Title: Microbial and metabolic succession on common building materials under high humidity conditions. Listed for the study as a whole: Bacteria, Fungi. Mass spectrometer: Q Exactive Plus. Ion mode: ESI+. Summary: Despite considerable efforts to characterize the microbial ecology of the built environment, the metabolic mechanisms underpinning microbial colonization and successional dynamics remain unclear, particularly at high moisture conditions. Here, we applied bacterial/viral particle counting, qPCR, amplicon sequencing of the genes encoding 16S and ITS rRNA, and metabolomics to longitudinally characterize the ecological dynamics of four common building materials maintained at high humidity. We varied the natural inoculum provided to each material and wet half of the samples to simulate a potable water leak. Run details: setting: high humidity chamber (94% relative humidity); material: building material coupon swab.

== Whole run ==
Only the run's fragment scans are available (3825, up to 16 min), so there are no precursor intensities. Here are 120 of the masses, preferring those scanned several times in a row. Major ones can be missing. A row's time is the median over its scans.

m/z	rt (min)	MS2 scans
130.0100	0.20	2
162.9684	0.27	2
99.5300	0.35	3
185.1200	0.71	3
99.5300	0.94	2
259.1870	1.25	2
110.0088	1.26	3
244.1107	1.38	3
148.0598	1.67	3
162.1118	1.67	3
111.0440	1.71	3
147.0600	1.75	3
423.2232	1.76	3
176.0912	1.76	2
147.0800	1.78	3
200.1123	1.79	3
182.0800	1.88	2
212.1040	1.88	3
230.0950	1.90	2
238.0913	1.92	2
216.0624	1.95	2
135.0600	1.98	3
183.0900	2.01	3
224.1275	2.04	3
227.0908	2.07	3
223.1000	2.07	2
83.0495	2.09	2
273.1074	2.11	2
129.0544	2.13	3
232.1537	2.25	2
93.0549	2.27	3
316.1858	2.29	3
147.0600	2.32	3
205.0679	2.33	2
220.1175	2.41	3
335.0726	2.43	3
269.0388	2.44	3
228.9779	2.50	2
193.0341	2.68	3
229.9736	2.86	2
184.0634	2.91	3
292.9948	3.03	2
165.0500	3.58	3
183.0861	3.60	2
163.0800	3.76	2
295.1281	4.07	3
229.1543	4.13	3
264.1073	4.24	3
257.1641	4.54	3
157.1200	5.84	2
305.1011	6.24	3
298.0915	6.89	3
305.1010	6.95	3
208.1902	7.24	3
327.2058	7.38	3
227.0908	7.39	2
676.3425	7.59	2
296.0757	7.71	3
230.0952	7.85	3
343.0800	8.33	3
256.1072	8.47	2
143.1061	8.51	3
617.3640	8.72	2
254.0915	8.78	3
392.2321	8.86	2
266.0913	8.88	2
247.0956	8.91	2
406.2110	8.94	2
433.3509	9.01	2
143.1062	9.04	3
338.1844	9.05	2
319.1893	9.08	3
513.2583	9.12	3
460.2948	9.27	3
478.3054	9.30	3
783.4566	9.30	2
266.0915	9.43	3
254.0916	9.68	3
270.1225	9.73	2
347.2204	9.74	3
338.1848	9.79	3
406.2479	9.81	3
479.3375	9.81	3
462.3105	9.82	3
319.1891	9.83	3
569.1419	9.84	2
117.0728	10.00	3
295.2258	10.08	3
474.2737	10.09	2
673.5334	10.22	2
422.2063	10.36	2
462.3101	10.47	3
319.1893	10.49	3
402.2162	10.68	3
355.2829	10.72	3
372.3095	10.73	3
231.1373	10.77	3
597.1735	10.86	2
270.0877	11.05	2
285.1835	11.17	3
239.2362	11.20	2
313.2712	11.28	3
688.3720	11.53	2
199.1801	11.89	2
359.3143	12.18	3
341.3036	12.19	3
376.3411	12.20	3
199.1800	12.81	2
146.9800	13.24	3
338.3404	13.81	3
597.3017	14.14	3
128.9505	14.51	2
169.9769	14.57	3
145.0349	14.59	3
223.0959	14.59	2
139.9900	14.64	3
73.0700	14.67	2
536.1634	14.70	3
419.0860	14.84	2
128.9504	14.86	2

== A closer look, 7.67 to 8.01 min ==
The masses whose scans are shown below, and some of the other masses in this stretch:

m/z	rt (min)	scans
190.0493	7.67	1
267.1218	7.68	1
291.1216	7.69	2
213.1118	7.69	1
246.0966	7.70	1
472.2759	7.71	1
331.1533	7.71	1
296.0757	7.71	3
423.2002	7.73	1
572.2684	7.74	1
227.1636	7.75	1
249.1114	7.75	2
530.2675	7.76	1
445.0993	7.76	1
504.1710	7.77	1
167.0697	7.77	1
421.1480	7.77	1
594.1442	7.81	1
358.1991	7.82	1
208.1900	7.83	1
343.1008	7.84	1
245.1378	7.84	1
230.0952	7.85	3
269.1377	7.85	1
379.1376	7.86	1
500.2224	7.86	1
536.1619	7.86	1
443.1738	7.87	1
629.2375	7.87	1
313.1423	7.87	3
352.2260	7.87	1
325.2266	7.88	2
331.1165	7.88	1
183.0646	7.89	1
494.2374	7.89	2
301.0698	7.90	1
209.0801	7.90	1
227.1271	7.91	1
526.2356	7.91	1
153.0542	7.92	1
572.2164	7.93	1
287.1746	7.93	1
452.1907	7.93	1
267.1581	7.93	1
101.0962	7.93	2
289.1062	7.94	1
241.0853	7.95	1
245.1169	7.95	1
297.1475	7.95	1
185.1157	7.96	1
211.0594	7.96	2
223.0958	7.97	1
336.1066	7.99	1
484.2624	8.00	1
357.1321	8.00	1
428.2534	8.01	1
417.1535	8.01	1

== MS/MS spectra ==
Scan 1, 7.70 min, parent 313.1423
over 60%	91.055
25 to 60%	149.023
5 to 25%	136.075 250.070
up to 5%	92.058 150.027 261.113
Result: [M+H]+ of C19H20O4: Benzyl butyl phthalate, CCCCOC(=O)c1ccccc1C(=O)OCc1ccccc1, or an isomer much like it. Confidence 0.96. Likely class: Benzene and substituted derivatives.
Chance of each structure for C19H20O4 [M+H]+: Benzyl butyl phthalate, CCCCOC(=O)c1ccccc1C(=O)OCc1ccccc1: 47%; none of these: 53%
Fragment ions: 91.055 = C7H7+; 149.023 = C8H5O3+

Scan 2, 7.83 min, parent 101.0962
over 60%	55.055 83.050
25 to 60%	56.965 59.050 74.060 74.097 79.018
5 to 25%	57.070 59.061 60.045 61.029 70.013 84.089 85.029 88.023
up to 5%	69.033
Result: Best ion formula, uncertain: C6H13O+. This scan alone may not settle the call. Some main peaks are unassigned, so the spectrum may be mixed.

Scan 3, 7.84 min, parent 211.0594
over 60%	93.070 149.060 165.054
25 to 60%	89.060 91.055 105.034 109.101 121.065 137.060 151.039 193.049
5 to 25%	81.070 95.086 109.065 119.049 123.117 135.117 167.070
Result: The ion is C10H11O5+. Confidence 1.00.
Fragment ions: 81.070 = C6H9+; 91.055 = C7H7+; 93.070 = C7H9+; 95.086 = C7H11+; 105.034 = C7H5O+; 109.065 = C7H9O+; 119.049 = C8H7O+ (C2H4O4 lost); 121.065 = C8H9O+ (C2H2O4 lost); 137.060 = C8H9O2+ (C2H2O3 lost); 149.060 = C9H9O2+ (CH2O3 lost); 151.039 = C8H7O3+ (C2H4O2 lost); 165.054 = C9H9O3+ (CH2O2 lost); 167.070 = C9H11O3+ (CO2 lost); 193.049 = C10H9O4+ (H2O lost)

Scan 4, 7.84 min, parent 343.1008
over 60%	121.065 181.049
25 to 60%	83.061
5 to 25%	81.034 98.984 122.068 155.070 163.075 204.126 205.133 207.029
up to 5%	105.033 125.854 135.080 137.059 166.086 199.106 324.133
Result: Best ion formula, uncertain: C15H19O9+. Confidence 0.81.
Chance of each structure for C15H20O10 [M+H-H2O]+: COc1cc(C(=O)OCC2OC(O)C(O)C(O)C2O)cc(OC)c1O: 21%; Benzoic acid + 1O, 2MeO, O-Hex, COc1cc(C(=O)OC2OC(CO)C(O)C(O)C2O)cc(OC)c1O: 4%; COc1cc(C(=O)OCC(O)C(O)C(O)C(O)C=O)cc(OC)c1O (in silico): 3%; none of these: 72%
Fragment ions: 81.034 = C5H5O+; 121.065 = C8H9O+; 135.080 = C9H11O+; 137.059 = C8H9O2+; 155.070 = C8H11O3+; 163.075 = C10H11O2+; 181.049 = C9H9O4+; 207.029 = C10H7O5+

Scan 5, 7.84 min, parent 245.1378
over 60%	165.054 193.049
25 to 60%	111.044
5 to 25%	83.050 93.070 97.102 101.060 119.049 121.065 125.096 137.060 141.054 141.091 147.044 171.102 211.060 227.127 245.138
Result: Best ion formula, uncertain: C12H21O5+. Confidence 0.63.
Fragment ions: 83.050 = C5H7O+; 93.070 = C7H9+; 97.102 = C7H13+; 101.060 = C5H9O2+; 111.044 = C6H7O2+; 119.049 = C8H7O+; 121.065 = C8H9O+; 125.096 = C8H13O+; 141.054 = C7H9O3+; 141.091 = C8H13O2+; 147.044 = C9H7O2+; 165.054 = C9H9O3+; 171.102 = C9H15O3+ (C3H6O2 lost); 227.127 = C12H19O4+ (H2O lost); 245.138 = precursor

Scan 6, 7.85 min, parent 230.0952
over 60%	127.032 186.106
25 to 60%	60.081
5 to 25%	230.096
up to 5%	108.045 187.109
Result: The ion is C9H16N3O2S+. Confidence 1.00. Likely class: Carboxylic acids and derivatives.
Fragment ions: 60.081 = C3H10N+; 127.032 = C5H7N2S+; 186.106 = C8H16N3S+ (CO2 lost); 230.096 = precursor

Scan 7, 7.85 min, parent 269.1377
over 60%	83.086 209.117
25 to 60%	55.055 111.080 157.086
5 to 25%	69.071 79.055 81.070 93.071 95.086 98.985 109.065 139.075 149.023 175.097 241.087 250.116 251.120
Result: C14H21O5+; most likely C14H20O5 as [M+H]+. No structure assigned. Confidence 0.86.
Fragment ions: 55.055 = C4H7+; 69.071 = C5H9+; 79.055 = C6H7+; 81.070 = C6H9+; 83.086 = C6H11+; 93.071 = C7H9+; 95.086 = C7H11+; 109.065 = C7H9O+; 111.080 = C7H11O+; 139.075 = C8H11O2+; 157.086 = C8H13O3+; 175.097 = C8H15O4+ (C6H6O lost); 209.117 = C12H17O3+ (C2H4O2 lost)

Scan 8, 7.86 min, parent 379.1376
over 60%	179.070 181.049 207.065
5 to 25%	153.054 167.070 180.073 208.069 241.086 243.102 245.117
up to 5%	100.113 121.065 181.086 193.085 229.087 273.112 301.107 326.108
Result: C19H23O8+; most likely C19H22O8 as [M+H]+. No structure assigned. Confidence 0.93.
Chance of each structure for C19H22O8 [M+H]+: COc1cc(C(=O)C(CO)c2cc(OC)c(O)c(OC)c2)cc(OC)c1O: 18%; COc1cc(C(=O)C(CO)Oc2c(OC)cccc2OC)cc(OC)c1O: 7%; none of these: 75%
Fragment ions: 121.065 = C8H9O+; 153.054 = C8H9O3+; 167.070 = C9H11O3+; 179.070 = C10H11O3+; 181.049 = C9H9O4+; 181.086 = C10H13O3+; 193.085 = C11H13O3+; 207.065 = C11H11O4+; 241.086 = C15H13O3+; 243.102 = C15H15O3+; 245.117 = C15H17O3+; 273.112 = C16H17O4+; 301.107 = C17H17O5+ (C2H6O3 lost)

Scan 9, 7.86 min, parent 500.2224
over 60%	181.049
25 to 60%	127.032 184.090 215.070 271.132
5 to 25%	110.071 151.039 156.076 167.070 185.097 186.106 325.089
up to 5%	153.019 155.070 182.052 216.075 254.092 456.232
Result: Best ion formula, uncertain: C25H35NNaO8+. This ion alone may not settle the call. Confidence 0.59.
Fragment ions: 151.039 = C8H7O3+; 155.070 = C8H11O3+; 167.070 = C9H11O3+; 181.049 = C9H9O4+; 215.070 = C13H11O3+; 325.089 = C13H18NaO8+

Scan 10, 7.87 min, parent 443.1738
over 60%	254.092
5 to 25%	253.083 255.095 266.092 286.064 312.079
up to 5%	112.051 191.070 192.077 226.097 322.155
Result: C22H27N4O4S+; most likely C22H26N4O4S as [M+H]+. No structure assigned. Confidence 0.76.
Chance of each structure for C22H26N4O4S [M+H]+: C=CC(C)(C)c1[nH]c2ccccc2c1C(SCC(N)C(=O)O)C1NC(=O)C(=C)NC1=O (in silico): 11%; none of these: 89%
Fragment ions: 254.092 = C14H12N3O2+; 266.092 = C15H12N3O2+; 286.064 = C14H12N3O2S+; 312.079 = C16H14N3O2S+; 322.155 = C19H20N3O2+

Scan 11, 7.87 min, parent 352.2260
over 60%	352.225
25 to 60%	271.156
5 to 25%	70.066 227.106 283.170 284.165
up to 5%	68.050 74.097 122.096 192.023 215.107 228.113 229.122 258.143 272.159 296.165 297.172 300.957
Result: Best ion formula, uncertain: C23H30NO2+. Confidence 0.70.
Fragment ions: 70.066 = C4H8N+; 122.096 = C8H12N+; 227.106 = C15H15O2+; 271.156 = C17H21NO2+•; 283.170 = C19H23O2+ (C4H7N lost); 284.165 = C18H22NO2+ (C5H8 lost); 297.172 = C19H23NO2+•; 352.225 = precursor

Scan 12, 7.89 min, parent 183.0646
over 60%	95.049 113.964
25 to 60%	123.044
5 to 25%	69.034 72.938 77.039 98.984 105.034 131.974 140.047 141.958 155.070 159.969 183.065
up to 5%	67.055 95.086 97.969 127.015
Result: C9H11O4+; most likely C9H10O4 as [M+H]+. No structure assigned. Confidence 0.99. Likely class: Phenols.
Chance of each structure for C9H10O4 [M+H]+: Syringaldehyde, COc1cc(C=O)cc(OC)c1O: 38%; none of these: 62%
Fragment ions: 69.034 = C4H5O+; 77.039 = C6H5+; 95.049 = C6H7O+ (C3H4O3 lost); 105.034 = C7H5O+ (C2H6O3 lost); 123.044 = C7H7O2+ (C2H4O2 lost); 140.047 = C7H8O3+•; 155.070 = C8H11O3+ (CO lost); 183.065 = precursor

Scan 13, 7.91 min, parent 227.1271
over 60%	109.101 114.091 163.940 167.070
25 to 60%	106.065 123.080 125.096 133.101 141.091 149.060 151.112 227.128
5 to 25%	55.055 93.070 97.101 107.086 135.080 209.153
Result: The ion is C12H19O4+. This scan alone may not settle the call. Confidence 0.96.
Chance of each structure for C12H18O4 [M+H]+: C#CCOC(=O)CCCCCCCC(=O)O (in silico): 8%; [(2E,6E)-8-acetyloxyocta-2,6-dienyl] acetate, CC(=O)OCC=CCCC=CCOC(C)=O: 4%; none of these: 88%
Fragment ions: 55.055 = C4H7+; 93.070 = C7H9+; 97.101 = C7H13+; 107.086 = C8H11+; 109.101 = C8H13+; 123.080 = C8H11O+; 125.096 = C8H13O+; 133.101 = C10H13+ (C2H6O4 lost); 135.080 = C9H11O+ (C3H8O3 lost); 141.091 = C8H13O2+ (C4H6O2 lost); 149.060 = C9H9O2+; 151.112 = C10H15O+ (C2H4O3 lost); 167.070 = C9H11O3+ (C3H8O lost); 227.128 = precursor

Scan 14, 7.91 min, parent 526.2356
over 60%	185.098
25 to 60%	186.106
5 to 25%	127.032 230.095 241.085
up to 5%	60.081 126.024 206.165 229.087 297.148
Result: Tentative formulas, best first: C28H36N3O5S+, score 0.39.

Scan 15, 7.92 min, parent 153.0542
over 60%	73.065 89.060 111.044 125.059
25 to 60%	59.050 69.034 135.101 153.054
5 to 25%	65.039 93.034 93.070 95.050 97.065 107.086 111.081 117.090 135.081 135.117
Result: The ion is C8H9O3+.

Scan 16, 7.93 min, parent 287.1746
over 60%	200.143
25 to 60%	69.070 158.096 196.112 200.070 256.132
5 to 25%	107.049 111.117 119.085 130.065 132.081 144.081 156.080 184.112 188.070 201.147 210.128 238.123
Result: C17H23N2O2+; most likely C17H22N2O2 as [M+H]+. No structure assigned. Confidence 0.98.
Chance of each structure for C17H22N2O2 [M+H]+: CNC(Cc1c[nH]c2cccc(CC=C(C)C)c12)C(=O)O: 27%; CC(C)=CCC12CC(C(=O)O)N(C)C1Nc1ccccc12 (in silico): 5%; none of these: 68%
Fragment ions: 69.070 = C5H9+; 107.049 = C7H7O+; 111.117 = C8H15+; 119.085 = C9H11+; 130.065 = C9H8N+; 132.081 = C9H10N+; 144.081 = C10H10N+; 156.080 = C11H10N+; 158.096 = C11H12N+; 184.112 = C13H14N+; 188.070 = C11H10NO2+ (C6H13N lost); 196.112 = C14H14N+ (C3H9NO2 lost); 200.070 = C12H10NO2+ (C5H13N lost); 200.143 = C14H18N+ (C3H5NO2 lost); 210.128 = C15H16N+ (C2H7NO2 lost); 238.123 = C16H16NO+; 256.132 = C16H18NO2+ (CH5N lost)

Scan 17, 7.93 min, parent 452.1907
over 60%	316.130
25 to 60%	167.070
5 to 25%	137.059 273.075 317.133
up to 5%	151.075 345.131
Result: Best ion formula, uncertain: C22H30NO9+. This ion alone may not settle the call. Confidence 0.85.
Fragment ions: 137.059 = C8H9O2+; 167.070 = C9H11O3+; 273.075 = C15H13O5+; 316.130 = C18H20O5+•

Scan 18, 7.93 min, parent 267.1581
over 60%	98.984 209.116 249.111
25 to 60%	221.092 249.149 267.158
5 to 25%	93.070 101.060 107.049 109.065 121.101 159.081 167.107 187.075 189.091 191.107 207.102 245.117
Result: The ion is C15H23O4+.

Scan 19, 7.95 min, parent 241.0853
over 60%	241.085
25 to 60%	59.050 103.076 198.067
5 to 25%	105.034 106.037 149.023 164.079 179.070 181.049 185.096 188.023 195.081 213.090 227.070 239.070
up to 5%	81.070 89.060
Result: The ion is C15H13O3+. Confidence 0.97.
Fragment ions: 59.050 = C3H7O+; 105.034 = C7H5O+; 149.023 = C8H5O3+ (C7H8 lost); 185.096 = C13H13O+ (C2O2 lost); 195.081 = C14H11O+ (CH2O2 lost); 198.067 = C13H10O2+•; 213.090 = C14H13O2+ (CO lost); 227.070 = C14H11O3+ (CH2 lost); 241.085 = precursor

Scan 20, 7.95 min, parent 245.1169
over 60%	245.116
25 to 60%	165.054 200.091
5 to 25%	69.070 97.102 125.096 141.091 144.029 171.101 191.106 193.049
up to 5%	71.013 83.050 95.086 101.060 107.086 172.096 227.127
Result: Best ion formula, uncertain: C15H17O3+. Possibly formed in the source.

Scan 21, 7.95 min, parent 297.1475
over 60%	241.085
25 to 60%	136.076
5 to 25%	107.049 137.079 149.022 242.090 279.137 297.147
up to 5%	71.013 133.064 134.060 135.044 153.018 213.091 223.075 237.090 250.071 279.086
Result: C19H21O3+; most likely C19H20O3 as [M+H]+. No structure assigned. Confidence 0.87.
Fragment ions: 71.013 = C3H3O2+; 107.049 = C7H7O+; 133.064 = C9H9O+; 135.044 = C8H7O2+; 149.022 = C8H5O3+; 213.091 = C14H13O2+ (C5H8O lost); 223.075 = C15H11O2+ (C4H10O lost); 237.090 = C16H13O2+ (C3H8O lost); 241.085 = C15H13O3+ (C4H8 lost); 297.147 = precursor

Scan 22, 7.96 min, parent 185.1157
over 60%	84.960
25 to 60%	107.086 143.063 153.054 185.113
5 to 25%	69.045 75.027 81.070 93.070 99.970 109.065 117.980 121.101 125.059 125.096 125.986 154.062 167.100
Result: Best ion formula, uncertain: C10H17O3+. This scan alone may not settle the call. Some main peaks are unassigned, so the spectrum may be mixed.

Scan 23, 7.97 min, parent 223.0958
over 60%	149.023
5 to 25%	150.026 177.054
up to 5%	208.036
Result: Tentatively Diethyl phthalate, CCOC(=O)c1ccccc1C(=O)OCC (C12H14O4, [M+H]+). Confidence 0.54.
Chance of each structure for C12H14O4 [M+H]+: Diethyl phthalate, CCOC(=O)c1ccccc1C(=O)OCC: 54%; none of these: 46%
Fragment ions: 149.023 = C8H5O3+ (C4H10O lost); 177.054 = C10H9O3+ (C2H6O lost)

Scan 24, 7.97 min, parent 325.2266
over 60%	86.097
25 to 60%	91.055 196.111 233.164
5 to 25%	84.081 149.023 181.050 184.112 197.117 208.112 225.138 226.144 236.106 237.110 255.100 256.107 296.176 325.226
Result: The ion is C21H29N2O+. Confidence 1.00. Likely class: Carboxylic acids and derivatives.
Fragment ions: 84.081 = C5H10N+; 86.097 = C5H12N+; 91.055 = C7H7+; 184.112 = C13H14N+; 196.111 = C14H14N+; 208.112 = C15H14N+; 225.138 = C15H17N2+; 233.164 = C14H21N2O+ (C7H8 lost); 325.226 = precursor

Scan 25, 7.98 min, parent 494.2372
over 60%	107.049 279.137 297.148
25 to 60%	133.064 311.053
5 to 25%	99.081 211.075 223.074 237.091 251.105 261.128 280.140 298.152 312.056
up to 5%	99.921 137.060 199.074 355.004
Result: C25H36NO9+; most likely C25H32O9 as [M+NH4]+. No structure assigned. Confidence 0.97.
Fragment ions: 99.081 = C6H11O+; 107.049 = C7H7O+; 133.064 = C9H9O+; 137.060 = C8H9O2+; 199.074 = C13H11O2+; 211.075 = C14H11O2+; 223.074 = C15H11O2+; 237.091 = C16H13O2+; 261.128 = C19H17O+; 297.148 = C19H21O3+

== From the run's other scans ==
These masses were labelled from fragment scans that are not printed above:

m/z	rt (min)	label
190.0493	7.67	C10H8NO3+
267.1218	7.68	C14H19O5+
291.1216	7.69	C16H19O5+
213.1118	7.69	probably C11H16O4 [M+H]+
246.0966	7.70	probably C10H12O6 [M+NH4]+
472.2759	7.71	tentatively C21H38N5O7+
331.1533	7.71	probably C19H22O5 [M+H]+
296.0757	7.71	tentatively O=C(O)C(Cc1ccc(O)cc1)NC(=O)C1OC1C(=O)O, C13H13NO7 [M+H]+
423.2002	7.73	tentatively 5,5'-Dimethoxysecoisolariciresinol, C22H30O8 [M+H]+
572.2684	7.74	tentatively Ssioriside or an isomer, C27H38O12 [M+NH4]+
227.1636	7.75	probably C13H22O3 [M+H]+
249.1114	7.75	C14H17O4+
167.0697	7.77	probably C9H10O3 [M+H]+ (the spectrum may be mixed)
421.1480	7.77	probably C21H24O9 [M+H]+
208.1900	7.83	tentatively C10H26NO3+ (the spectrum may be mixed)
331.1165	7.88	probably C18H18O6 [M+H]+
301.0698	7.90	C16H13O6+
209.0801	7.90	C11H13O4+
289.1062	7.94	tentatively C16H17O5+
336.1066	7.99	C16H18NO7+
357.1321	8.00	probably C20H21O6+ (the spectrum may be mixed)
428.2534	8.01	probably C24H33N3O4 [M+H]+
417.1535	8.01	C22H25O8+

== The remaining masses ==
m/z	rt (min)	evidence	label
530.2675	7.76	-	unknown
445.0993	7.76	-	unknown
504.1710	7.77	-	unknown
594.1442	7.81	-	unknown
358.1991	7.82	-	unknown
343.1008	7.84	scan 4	tentatively C15H19O9+
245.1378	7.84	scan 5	tentatively C12H21O5+
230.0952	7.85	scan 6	C9H16N3O2S+
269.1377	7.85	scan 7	probably C14H20O5 [M+H]+
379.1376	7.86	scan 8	probably C19H22O8 [M+H]+
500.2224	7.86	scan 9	tentatively C25H35NNaO8+
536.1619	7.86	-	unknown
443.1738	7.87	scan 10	probably C22H26N4O4S [M+H]+
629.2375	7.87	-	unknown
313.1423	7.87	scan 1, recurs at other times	Benzyl butyl phthalate or an isomer, C19H20O4 [M+H]+, usually a lab contaminant (perhaps background, or a peak's tail)
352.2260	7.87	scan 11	tentatively C23H30NO2+
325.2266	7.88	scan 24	C21H29N2O+
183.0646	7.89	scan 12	probably C9H10O4 [M+H]+
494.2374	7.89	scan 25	probably C25H32O9 [M+NH4]+
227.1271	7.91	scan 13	probably C12H19O4+
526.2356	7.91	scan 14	unknown
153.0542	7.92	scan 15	probably C8H9O3+
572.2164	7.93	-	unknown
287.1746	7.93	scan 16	probably C17H22N2O2 [M+H]+
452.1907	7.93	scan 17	tentatively C22H30NO9+
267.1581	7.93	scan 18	probably C15H23O4+
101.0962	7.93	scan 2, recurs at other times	tentatively C6H13O+ (the spectrum may be mixed) (perhaps background, or a peak's tail)
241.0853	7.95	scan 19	C15H13O3+
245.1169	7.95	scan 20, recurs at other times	tentatively C15H17O3+ (perhaps background, or a peak's tail)
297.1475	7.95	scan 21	probably C19H20O3 [M+H]+
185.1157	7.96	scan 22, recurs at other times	tentatively C10H17O3+ (the spectrum may be mixed) (perhaps background, or a peak's tail)
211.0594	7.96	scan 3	C10H11O5+
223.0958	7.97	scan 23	tentatively Diethyl phthalate, C12H14O4 [M+H]+, usually a lab contaminant
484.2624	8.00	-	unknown